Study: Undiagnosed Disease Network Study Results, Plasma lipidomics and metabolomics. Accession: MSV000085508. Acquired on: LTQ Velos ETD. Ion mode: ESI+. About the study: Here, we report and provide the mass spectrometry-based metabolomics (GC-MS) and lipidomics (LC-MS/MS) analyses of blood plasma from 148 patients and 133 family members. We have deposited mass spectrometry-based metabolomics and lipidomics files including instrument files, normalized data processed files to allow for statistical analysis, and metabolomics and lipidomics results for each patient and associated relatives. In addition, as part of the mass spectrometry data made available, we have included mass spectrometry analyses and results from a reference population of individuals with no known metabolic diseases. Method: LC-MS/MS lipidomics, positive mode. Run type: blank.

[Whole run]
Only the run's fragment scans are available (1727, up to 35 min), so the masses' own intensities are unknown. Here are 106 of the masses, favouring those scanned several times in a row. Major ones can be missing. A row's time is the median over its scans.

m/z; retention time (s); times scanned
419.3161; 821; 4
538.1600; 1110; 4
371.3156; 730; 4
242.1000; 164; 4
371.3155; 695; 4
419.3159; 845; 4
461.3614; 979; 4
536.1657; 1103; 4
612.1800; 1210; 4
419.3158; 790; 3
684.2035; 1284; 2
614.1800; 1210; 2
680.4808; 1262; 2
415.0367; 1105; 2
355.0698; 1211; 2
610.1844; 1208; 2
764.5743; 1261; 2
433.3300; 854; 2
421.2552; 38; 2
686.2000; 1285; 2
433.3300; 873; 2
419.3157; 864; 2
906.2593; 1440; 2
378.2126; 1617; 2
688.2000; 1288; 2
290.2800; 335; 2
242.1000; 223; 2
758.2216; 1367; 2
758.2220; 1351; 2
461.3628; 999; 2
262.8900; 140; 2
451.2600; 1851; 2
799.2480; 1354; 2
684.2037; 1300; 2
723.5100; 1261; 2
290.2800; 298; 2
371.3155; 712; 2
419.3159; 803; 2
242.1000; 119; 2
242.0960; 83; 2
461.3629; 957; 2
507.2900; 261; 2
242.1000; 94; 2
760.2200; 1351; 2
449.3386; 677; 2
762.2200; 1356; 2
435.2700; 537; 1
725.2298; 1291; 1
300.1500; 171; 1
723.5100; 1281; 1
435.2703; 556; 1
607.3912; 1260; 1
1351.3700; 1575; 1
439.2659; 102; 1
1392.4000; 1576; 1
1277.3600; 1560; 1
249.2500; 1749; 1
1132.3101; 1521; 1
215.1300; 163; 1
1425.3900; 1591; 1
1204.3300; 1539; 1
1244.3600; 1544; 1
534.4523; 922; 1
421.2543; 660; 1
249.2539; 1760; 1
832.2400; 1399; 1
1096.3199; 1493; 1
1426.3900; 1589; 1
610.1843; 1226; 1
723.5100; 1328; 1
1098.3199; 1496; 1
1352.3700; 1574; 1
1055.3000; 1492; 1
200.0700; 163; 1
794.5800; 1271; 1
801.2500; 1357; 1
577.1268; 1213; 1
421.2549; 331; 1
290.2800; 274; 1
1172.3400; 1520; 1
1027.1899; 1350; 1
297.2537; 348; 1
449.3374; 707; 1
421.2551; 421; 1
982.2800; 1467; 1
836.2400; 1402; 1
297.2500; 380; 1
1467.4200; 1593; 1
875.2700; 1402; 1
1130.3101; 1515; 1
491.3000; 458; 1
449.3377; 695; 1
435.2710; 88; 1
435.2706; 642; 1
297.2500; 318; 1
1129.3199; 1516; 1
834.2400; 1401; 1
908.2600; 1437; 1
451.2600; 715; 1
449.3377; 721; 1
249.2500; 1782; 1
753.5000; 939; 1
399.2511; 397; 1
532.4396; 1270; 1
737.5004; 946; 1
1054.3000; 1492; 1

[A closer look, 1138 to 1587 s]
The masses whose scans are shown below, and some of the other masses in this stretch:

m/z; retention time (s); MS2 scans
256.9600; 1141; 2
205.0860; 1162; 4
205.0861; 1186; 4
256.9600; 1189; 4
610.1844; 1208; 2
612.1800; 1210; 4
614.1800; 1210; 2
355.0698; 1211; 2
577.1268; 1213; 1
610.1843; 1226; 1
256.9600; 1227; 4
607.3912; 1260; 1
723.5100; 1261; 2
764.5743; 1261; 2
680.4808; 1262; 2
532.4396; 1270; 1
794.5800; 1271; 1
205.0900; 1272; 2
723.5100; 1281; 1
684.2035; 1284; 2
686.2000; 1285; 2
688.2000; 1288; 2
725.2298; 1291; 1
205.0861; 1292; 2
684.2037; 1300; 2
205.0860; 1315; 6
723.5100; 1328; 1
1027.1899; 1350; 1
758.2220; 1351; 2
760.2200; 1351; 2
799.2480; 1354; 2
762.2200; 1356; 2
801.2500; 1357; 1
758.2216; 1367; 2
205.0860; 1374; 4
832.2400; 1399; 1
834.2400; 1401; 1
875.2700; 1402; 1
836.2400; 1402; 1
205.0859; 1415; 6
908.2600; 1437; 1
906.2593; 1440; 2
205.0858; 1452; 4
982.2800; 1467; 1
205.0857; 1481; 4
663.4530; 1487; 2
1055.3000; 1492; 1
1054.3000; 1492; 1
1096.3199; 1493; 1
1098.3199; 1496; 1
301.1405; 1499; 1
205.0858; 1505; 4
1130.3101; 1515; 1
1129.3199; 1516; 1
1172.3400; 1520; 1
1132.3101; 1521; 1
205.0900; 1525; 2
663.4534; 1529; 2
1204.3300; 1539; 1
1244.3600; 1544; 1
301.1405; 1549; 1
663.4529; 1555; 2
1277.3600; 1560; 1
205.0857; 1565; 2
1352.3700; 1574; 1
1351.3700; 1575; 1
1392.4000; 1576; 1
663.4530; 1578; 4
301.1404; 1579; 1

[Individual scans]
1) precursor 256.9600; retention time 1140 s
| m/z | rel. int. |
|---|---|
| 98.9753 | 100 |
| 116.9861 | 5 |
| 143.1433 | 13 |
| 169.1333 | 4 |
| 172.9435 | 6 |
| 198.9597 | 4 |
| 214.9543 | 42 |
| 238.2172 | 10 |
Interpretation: Likely inorganic or metal-containing ion. Estimated probability 0.80.

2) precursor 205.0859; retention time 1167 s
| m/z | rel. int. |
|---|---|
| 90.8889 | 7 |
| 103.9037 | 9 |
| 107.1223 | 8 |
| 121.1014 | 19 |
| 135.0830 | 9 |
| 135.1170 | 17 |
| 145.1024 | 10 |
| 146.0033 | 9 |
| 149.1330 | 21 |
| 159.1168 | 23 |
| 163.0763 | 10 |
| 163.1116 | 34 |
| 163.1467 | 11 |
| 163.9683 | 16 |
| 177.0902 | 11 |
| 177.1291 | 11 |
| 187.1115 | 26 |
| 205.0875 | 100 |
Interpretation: Ion formula probably C12H13O3+. This spectrum alone may not be enough to confirm it.

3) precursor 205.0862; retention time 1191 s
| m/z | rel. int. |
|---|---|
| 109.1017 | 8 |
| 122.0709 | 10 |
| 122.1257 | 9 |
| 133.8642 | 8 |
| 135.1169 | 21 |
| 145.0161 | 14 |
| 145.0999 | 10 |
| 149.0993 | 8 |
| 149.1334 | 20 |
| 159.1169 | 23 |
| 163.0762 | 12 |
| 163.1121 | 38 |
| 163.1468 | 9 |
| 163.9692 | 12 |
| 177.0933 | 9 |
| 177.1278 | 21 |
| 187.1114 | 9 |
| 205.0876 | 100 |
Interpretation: Ion formula probably C12H13O3+. This scan alone may not settle the call.

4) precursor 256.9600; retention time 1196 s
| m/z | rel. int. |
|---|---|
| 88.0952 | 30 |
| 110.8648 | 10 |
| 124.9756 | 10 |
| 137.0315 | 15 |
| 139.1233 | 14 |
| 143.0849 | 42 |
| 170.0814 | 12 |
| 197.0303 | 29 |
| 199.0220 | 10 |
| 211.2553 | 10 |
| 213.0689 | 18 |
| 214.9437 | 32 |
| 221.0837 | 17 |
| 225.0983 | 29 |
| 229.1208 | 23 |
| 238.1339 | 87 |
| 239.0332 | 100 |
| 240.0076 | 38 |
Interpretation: Likely inorganic or metal-containing ion. This scan alone may not settle the call. Estimated probability 0.78.

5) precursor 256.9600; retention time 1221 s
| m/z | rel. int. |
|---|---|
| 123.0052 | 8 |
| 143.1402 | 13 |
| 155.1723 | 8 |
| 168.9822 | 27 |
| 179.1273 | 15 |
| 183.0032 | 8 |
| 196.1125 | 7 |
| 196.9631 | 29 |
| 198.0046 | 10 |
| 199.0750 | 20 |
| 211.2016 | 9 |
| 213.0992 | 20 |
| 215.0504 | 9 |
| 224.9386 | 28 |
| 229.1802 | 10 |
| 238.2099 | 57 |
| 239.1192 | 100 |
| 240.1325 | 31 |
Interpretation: Likely inorganic or metal-containing ion. This scan alone may not settle the call. Estimated probability 0.78.

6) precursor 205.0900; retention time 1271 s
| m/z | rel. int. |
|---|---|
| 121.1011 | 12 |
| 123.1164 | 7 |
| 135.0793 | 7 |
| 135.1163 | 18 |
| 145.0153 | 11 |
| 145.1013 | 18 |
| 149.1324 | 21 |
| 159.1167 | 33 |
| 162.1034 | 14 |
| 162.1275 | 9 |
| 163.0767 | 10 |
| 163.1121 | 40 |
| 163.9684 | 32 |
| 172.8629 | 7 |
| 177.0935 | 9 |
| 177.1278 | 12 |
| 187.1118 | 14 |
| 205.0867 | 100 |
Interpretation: By mass alone: 159.1167 C12H15+, 123.1164 C9H15+. Formula: undetermined. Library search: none.

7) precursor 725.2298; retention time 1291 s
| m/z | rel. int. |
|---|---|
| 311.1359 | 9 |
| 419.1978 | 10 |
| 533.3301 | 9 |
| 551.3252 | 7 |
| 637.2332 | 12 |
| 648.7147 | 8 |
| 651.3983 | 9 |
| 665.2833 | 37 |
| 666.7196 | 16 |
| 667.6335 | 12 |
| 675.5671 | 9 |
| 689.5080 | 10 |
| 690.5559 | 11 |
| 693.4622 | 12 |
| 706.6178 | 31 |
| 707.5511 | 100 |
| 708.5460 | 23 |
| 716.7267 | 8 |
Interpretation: Ion formula probably C33H41O18+. This scan alone may not settle the call. Much of the strong signal is not assigned to this ion.

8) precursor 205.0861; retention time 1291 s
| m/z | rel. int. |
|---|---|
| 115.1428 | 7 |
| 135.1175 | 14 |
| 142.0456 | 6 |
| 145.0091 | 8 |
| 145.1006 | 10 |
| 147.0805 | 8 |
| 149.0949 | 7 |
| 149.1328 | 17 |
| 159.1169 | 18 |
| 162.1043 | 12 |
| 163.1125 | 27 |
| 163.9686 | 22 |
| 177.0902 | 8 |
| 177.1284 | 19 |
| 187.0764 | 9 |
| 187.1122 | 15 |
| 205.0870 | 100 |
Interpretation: Ion formula probably C12H13O3+. This scan alone may not settle the call.

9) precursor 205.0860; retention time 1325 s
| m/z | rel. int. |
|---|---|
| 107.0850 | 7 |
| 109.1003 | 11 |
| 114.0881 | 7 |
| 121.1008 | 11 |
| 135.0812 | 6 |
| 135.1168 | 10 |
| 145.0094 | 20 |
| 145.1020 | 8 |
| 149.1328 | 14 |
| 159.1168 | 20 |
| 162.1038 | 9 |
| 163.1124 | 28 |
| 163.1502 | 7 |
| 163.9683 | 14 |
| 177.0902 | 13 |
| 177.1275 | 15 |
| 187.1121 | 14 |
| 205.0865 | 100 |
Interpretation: Ion formula probably C12H13O3+. This spectrum alone may not be enough to confirm it.

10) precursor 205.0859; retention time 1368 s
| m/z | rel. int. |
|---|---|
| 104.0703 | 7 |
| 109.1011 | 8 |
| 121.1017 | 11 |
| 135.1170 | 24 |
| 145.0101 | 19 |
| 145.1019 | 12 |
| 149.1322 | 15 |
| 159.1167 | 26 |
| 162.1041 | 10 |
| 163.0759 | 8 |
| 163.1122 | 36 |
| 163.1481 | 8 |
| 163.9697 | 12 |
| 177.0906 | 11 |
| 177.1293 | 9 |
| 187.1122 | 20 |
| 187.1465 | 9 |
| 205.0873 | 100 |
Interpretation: Ion formula probably C12H13O3+. This scan alone may not settle the call.

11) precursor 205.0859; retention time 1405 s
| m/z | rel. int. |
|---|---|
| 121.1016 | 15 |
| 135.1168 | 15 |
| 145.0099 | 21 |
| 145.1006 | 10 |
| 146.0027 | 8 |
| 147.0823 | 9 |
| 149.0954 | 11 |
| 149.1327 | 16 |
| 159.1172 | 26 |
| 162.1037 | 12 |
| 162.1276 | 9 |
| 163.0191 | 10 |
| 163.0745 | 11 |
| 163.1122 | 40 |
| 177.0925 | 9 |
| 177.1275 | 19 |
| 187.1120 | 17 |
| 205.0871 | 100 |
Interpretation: Ion formula probably C12H13O3+. This spectrum alone may not be enough to confirm it.

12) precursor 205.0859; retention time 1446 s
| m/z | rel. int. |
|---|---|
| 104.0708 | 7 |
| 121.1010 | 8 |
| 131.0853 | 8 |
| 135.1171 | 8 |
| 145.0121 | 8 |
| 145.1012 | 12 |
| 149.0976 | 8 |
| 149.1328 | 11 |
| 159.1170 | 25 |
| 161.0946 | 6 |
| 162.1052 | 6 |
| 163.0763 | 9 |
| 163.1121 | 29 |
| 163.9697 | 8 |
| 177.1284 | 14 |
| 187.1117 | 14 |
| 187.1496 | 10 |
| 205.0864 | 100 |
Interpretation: Ion formula probably C12H13O3+. This spectrum alone may not be enough to confirm it.

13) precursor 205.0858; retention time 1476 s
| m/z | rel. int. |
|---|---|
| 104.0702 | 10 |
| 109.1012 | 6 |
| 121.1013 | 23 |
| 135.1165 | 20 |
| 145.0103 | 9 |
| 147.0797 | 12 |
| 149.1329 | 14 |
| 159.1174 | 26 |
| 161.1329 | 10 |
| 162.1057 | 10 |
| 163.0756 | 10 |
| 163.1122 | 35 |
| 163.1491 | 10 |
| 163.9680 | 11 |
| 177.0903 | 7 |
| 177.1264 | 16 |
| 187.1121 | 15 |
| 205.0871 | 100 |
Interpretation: Ion formula probably C12H13O3+. This scan alone may not settle the call.

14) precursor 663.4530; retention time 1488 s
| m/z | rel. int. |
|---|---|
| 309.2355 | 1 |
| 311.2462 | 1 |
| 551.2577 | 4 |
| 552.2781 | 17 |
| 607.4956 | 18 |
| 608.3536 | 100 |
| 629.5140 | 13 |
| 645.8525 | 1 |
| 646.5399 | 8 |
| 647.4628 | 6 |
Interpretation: Composition C42H64O4P+; not identified further. This scan alone may not settle the call. Much of the strong signal is not assigned to this ion.

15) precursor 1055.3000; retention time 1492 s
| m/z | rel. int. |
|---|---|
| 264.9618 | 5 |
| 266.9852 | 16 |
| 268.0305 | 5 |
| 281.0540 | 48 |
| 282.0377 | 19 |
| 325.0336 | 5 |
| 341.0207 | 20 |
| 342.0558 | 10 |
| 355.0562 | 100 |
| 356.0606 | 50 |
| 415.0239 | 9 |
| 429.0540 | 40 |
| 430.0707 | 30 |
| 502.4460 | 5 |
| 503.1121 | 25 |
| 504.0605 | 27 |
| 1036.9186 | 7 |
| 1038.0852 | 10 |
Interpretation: Likely siloxane background ion. This scan alone may not settle the call. Estimated probability 0.93.

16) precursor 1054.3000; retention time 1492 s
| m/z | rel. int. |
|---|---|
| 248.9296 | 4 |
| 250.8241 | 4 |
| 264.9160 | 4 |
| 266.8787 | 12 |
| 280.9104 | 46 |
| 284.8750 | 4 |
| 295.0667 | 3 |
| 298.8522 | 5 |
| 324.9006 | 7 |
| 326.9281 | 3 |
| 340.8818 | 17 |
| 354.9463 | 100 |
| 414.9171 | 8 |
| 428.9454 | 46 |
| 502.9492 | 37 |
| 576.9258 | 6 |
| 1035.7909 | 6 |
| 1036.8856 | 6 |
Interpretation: Likely siloxane background ion. This scan alone may not settle the call. Estimated probability 0.93.

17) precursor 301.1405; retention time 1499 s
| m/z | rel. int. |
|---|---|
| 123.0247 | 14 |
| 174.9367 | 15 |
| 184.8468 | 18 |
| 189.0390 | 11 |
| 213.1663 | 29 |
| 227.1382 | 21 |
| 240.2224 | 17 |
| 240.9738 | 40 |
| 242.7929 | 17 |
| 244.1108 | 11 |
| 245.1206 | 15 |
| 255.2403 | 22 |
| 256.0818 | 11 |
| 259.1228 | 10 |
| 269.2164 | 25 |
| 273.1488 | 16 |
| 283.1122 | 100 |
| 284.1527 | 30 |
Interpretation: Composition C16H22NaO4+; not identified further. This ion alone may not settle the call. Much of the strong signal is not assigned to this ion.

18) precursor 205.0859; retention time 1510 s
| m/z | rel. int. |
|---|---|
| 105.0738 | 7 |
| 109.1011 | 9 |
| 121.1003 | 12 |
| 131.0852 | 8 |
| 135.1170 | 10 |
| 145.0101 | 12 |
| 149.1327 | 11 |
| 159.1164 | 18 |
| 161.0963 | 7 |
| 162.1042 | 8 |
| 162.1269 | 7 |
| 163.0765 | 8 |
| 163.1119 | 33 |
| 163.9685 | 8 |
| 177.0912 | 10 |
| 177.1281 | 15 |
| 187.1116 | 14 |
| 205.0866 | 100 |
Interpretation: Ion formula probably C12H13O3+. This scan alone may not settle the call.

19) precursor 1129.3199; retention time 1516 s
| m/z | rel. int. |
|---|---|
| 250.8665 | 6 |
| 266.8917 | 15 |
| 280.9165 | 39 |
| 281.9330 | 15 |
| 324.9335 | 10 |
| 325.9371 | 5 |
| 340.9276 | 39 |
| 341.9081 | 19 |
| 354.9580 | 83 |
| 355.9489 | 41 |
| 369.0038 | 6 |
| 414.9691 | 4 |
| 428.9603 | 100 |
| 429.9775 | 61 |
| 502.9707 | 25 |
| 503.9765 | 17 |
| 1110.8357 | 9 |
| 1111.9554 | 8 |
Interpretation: Likely siloxane background ion. This scan alone may not settle the call. Estimated probability 0.93.

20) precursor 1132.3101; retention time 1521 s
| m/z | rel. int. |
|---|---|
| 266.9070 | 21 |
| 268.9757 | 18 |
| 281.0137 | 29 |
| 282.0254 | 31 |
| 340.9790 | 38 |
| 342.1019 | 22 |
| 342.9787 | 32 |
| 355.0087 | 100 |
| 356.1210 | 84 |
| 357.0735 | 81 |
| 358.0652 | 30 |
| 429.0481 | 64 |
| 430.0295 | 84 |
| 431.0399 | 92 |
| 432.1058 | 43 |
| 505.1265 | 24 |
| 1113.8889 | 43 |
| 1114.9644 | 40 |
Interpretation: Likely siloxane background ion. This scan alone may not settle the call. Estimated probability 0.93.

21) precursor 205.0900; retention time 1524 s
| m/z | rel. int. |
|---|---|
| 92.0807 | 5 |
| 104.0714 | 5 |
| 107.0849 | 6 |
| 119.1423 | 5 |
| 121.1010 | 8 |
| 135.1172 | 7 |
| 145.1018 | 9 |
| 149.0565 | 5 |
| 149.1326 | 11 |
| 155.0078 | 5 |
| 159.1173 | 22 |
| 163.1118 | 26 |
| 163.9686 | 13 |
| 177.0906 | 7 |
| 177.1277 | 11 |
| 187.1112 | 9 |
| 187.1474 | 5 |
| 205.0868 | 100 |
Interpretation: Formula: undetermined. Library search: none.

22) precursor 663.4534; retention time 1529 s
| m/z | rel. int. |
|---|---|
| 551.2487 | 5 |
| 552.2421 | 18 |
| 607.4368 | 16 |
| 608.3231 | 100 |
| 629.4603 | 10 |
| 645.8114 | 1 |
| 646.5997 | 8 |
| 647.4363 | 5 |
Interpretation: Composition C42H64O4P+; not identified further. This scan alone may not settle the call. Much of the strong signal is not assigned to this ion.

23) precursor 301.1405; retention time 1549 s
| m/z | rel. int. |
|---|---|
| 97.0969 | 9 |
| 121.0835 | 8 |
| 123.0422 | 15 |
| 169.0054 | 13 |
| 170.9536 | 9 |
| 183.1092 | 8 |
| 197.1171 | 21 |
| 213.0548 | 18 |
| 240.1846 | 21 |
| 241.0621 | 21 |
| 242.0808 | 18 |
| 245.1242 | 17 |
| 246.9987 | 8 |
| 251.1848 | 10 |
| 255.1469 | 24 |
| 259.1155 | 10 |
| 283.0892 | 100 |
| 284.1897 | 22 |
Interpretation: Ion formula probably C16H22NaO4+. This scan alone may not settle the call. Much of the strong signal is not assigned to this ion.

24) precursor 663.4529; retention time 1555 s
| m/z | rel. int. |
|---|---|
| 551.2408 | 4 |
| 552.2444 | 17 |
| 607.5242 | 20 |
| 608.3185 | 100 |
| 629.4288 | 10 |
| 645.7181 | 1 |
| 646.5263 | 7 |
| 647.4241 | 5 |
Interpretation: Composition C42H64O4P+; not identified further. This scan alone may not settle the call. Much of the strong signal is not assigned to this ion.

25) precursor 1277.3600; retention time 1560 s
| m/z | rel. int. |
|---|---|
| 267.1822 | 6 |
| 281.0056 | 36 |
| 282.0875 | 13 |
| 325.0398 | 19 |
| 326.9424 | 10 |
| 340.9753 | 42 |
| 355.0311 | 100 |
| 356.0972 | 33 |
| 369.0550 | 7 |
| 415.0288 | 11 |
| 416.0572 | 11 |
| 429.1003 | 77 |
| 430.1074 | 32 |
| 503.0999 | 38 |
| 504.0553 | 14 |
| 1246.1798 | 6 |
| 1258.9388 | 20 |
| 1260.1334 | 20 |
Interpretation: Likely siloxane background ion. This scan alone may not settle the call. Estimated probability 0.90.

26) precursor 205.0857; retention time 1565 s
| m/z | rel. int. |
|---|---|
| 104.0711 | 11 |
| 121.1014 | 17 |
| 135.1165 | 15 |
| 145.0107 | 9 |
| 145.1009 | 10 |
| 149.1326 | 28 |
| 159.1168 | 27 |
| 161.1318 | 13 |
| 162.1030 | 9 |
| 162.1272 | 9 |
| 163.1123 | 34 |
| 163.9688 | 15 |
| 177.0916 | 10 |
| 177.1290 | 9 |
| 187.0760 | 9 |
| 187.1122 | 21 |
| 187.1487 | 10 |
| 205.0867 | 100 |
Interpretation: Ion formula probably C12H13O3+. This spectrum alone may not be enough to confirm it.

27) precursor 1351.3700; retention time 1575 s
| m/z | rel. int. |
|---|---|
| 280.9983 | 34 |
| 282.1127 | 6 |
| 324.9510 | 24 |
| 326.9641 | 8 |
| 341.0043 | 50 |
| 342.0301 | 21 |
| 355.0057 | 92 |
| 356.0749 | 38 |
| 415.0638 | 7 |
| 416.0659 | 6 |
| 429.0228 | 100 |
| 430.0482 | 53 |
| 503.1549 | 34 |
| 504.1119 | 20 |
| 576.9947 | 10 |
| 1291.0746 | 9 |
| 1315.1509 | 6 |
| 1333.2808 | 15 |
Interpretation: Likely siloxane background ion. This scan alone may not settle the call. Estimated probability 0.93.

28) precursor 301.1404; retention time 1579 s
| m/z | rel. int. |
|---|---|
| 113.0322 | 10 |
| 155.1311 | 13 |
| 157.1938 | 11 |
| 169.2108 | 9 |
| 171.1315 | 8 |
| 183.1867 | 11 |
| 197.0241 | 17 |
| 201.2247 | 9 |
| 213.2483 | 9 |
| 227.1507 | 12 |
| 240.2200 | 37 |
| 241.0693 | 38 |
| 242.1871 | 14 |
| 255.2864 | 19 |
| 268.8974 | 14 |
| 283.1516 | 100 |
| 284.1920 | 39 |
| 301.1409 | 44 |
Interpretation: Ion formula probably C16H22NaO4+. This scan alone may not settle the call. Much of the strong signal is not assigned to this ion.

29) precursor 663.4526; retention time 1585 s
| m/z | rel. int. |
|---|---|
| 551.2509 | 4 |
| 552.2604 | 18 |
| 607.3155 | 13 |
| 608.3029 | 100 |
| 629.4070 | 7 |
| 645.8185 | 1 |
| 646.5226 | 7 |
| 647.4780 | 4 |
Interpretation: Composition C42H64O4P+; not identified further. This scan alone may not settle the call. Much of the strong signal is not assigned to this ion.

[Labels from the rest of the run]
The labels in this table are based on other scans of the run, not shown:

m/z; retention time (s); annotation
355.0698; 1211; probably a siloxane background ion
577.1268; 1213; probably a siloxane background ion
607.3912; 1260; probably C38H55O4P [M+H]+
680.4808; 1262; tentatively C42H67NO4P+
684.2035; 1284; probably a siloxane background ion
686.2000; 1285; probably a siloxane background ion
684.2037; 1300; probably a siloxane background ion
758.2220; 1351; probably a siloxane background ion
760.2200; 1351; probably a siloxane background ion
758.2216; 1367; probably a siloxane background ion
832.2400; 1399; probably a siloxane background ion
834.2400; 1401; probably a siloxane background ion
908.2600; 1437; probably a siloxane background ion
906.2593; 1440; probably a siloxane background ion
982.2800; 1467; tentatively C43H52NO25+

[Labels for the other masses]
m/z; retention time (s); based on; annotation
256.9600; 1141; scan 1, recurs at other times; probably an inorganic or metal-containing ion (perhaps background, or a peak's tail)
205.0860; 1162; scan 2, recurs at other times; tentatively C12H13O3+ (perhaps background, or a peak's tail)
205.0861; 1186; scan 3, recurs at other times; tentatively C12H13O3+ (perhaps background, or a peak's tail)
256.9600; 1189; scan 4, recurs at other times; probably an inorganic or metal-containing ion (perhaps background, or a peak's tail)
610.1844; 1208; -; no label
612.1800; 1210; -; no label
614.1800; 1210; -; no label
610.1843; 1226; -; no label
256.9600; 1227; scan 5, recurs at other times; probably an inorganic or metal-containing ion (perhaps background, or a peak's tail)
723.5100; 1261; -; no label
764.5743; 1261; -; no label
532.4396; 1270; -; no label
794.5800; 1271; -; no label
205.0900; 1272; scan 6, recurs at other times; no label (perhaps background, or a peak's tail)
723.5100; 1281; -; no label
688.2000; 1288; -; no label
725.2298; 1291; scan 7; tentatively C33H41O18+ (the spectrum may be mixed)
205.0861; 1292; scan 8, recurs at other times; tentatively C12H13O3+ (perhaps background, or a peak's tail)
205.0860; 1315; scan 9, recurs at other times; tentatively C12H13O3+ (perhaps background, or a peak's tail)
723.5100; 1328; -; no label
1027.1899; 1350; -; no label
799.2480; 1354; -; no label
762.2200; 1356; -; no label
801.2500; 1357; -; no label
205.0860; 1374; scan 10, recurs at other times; tentatively C12H13O3+ (perhaps background, or a peak's tail)
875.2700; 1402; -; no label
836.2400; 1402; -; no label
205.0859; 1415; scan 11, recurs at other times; tentatively C12H13O3+ (perhaps background, or a peak's tail)
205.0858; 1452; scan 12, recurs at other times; tentatively C12H13O3+ (perhaps background, or a peak's tail)
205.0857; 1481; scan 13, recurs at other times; tentatively C12H13O3+ (perhaps background, or a peak's tail)
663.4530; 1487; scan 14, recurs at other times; probably C42H64O4P+ (the spectrum may be mixed) (perhaps background, or a peak's tail)
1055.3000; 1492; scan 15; probably a siloxane background ion
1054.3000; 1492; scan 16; probably a siloxane background ion
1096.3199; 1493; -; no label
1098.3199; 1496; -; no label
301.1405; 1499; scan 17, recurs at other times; probably C16H22NaO4+ (the spectrum may be mixed) (perhaps background, or a peak's tail)
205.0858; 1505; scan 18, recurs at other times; tentatively C12H13O3+ (perhaps background, or a peak's tail)
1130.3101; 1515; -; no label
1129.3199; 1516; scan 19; probably a siloxane background ion
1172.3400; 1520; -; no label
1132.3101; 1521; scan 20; probably a siloxane background ion
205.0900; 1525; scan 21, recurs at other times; no label (perhaps background, or a peak's tail)
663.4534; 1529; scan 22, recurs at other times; probably C42H64O4P+ (the spectrum may be mixed) (perhaps background, or a peak's tail)
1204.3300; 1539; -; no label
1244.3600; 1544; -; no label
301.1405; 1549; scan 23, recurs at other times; tentatively C16H22NaO4+ (the spectrum may be mixed) (perhaps background, or a peak's tail)
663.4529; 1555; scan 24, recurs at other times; probably C42H64O4P+ (the spectrum may be mixed) (perhaps background, or a peak's tail)
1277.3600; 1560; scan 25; probably a siloxane background ion
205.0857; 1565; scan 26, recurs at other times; tentatively C12H13O3+ (perhaps background, or a peak's tail)
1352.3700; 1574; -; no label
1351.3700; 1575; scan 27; probably a siloxane background ion
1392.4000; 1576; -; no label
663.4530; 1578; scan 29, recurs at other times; probably C42H64O4P+ (the spectrum may be mixed) (perhaps background, or a peak's tail)
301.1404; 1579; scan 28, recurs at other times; tentatively C16H22NaO4+ (the spectrum may be mixed) (perhaps background, or a peak's tail)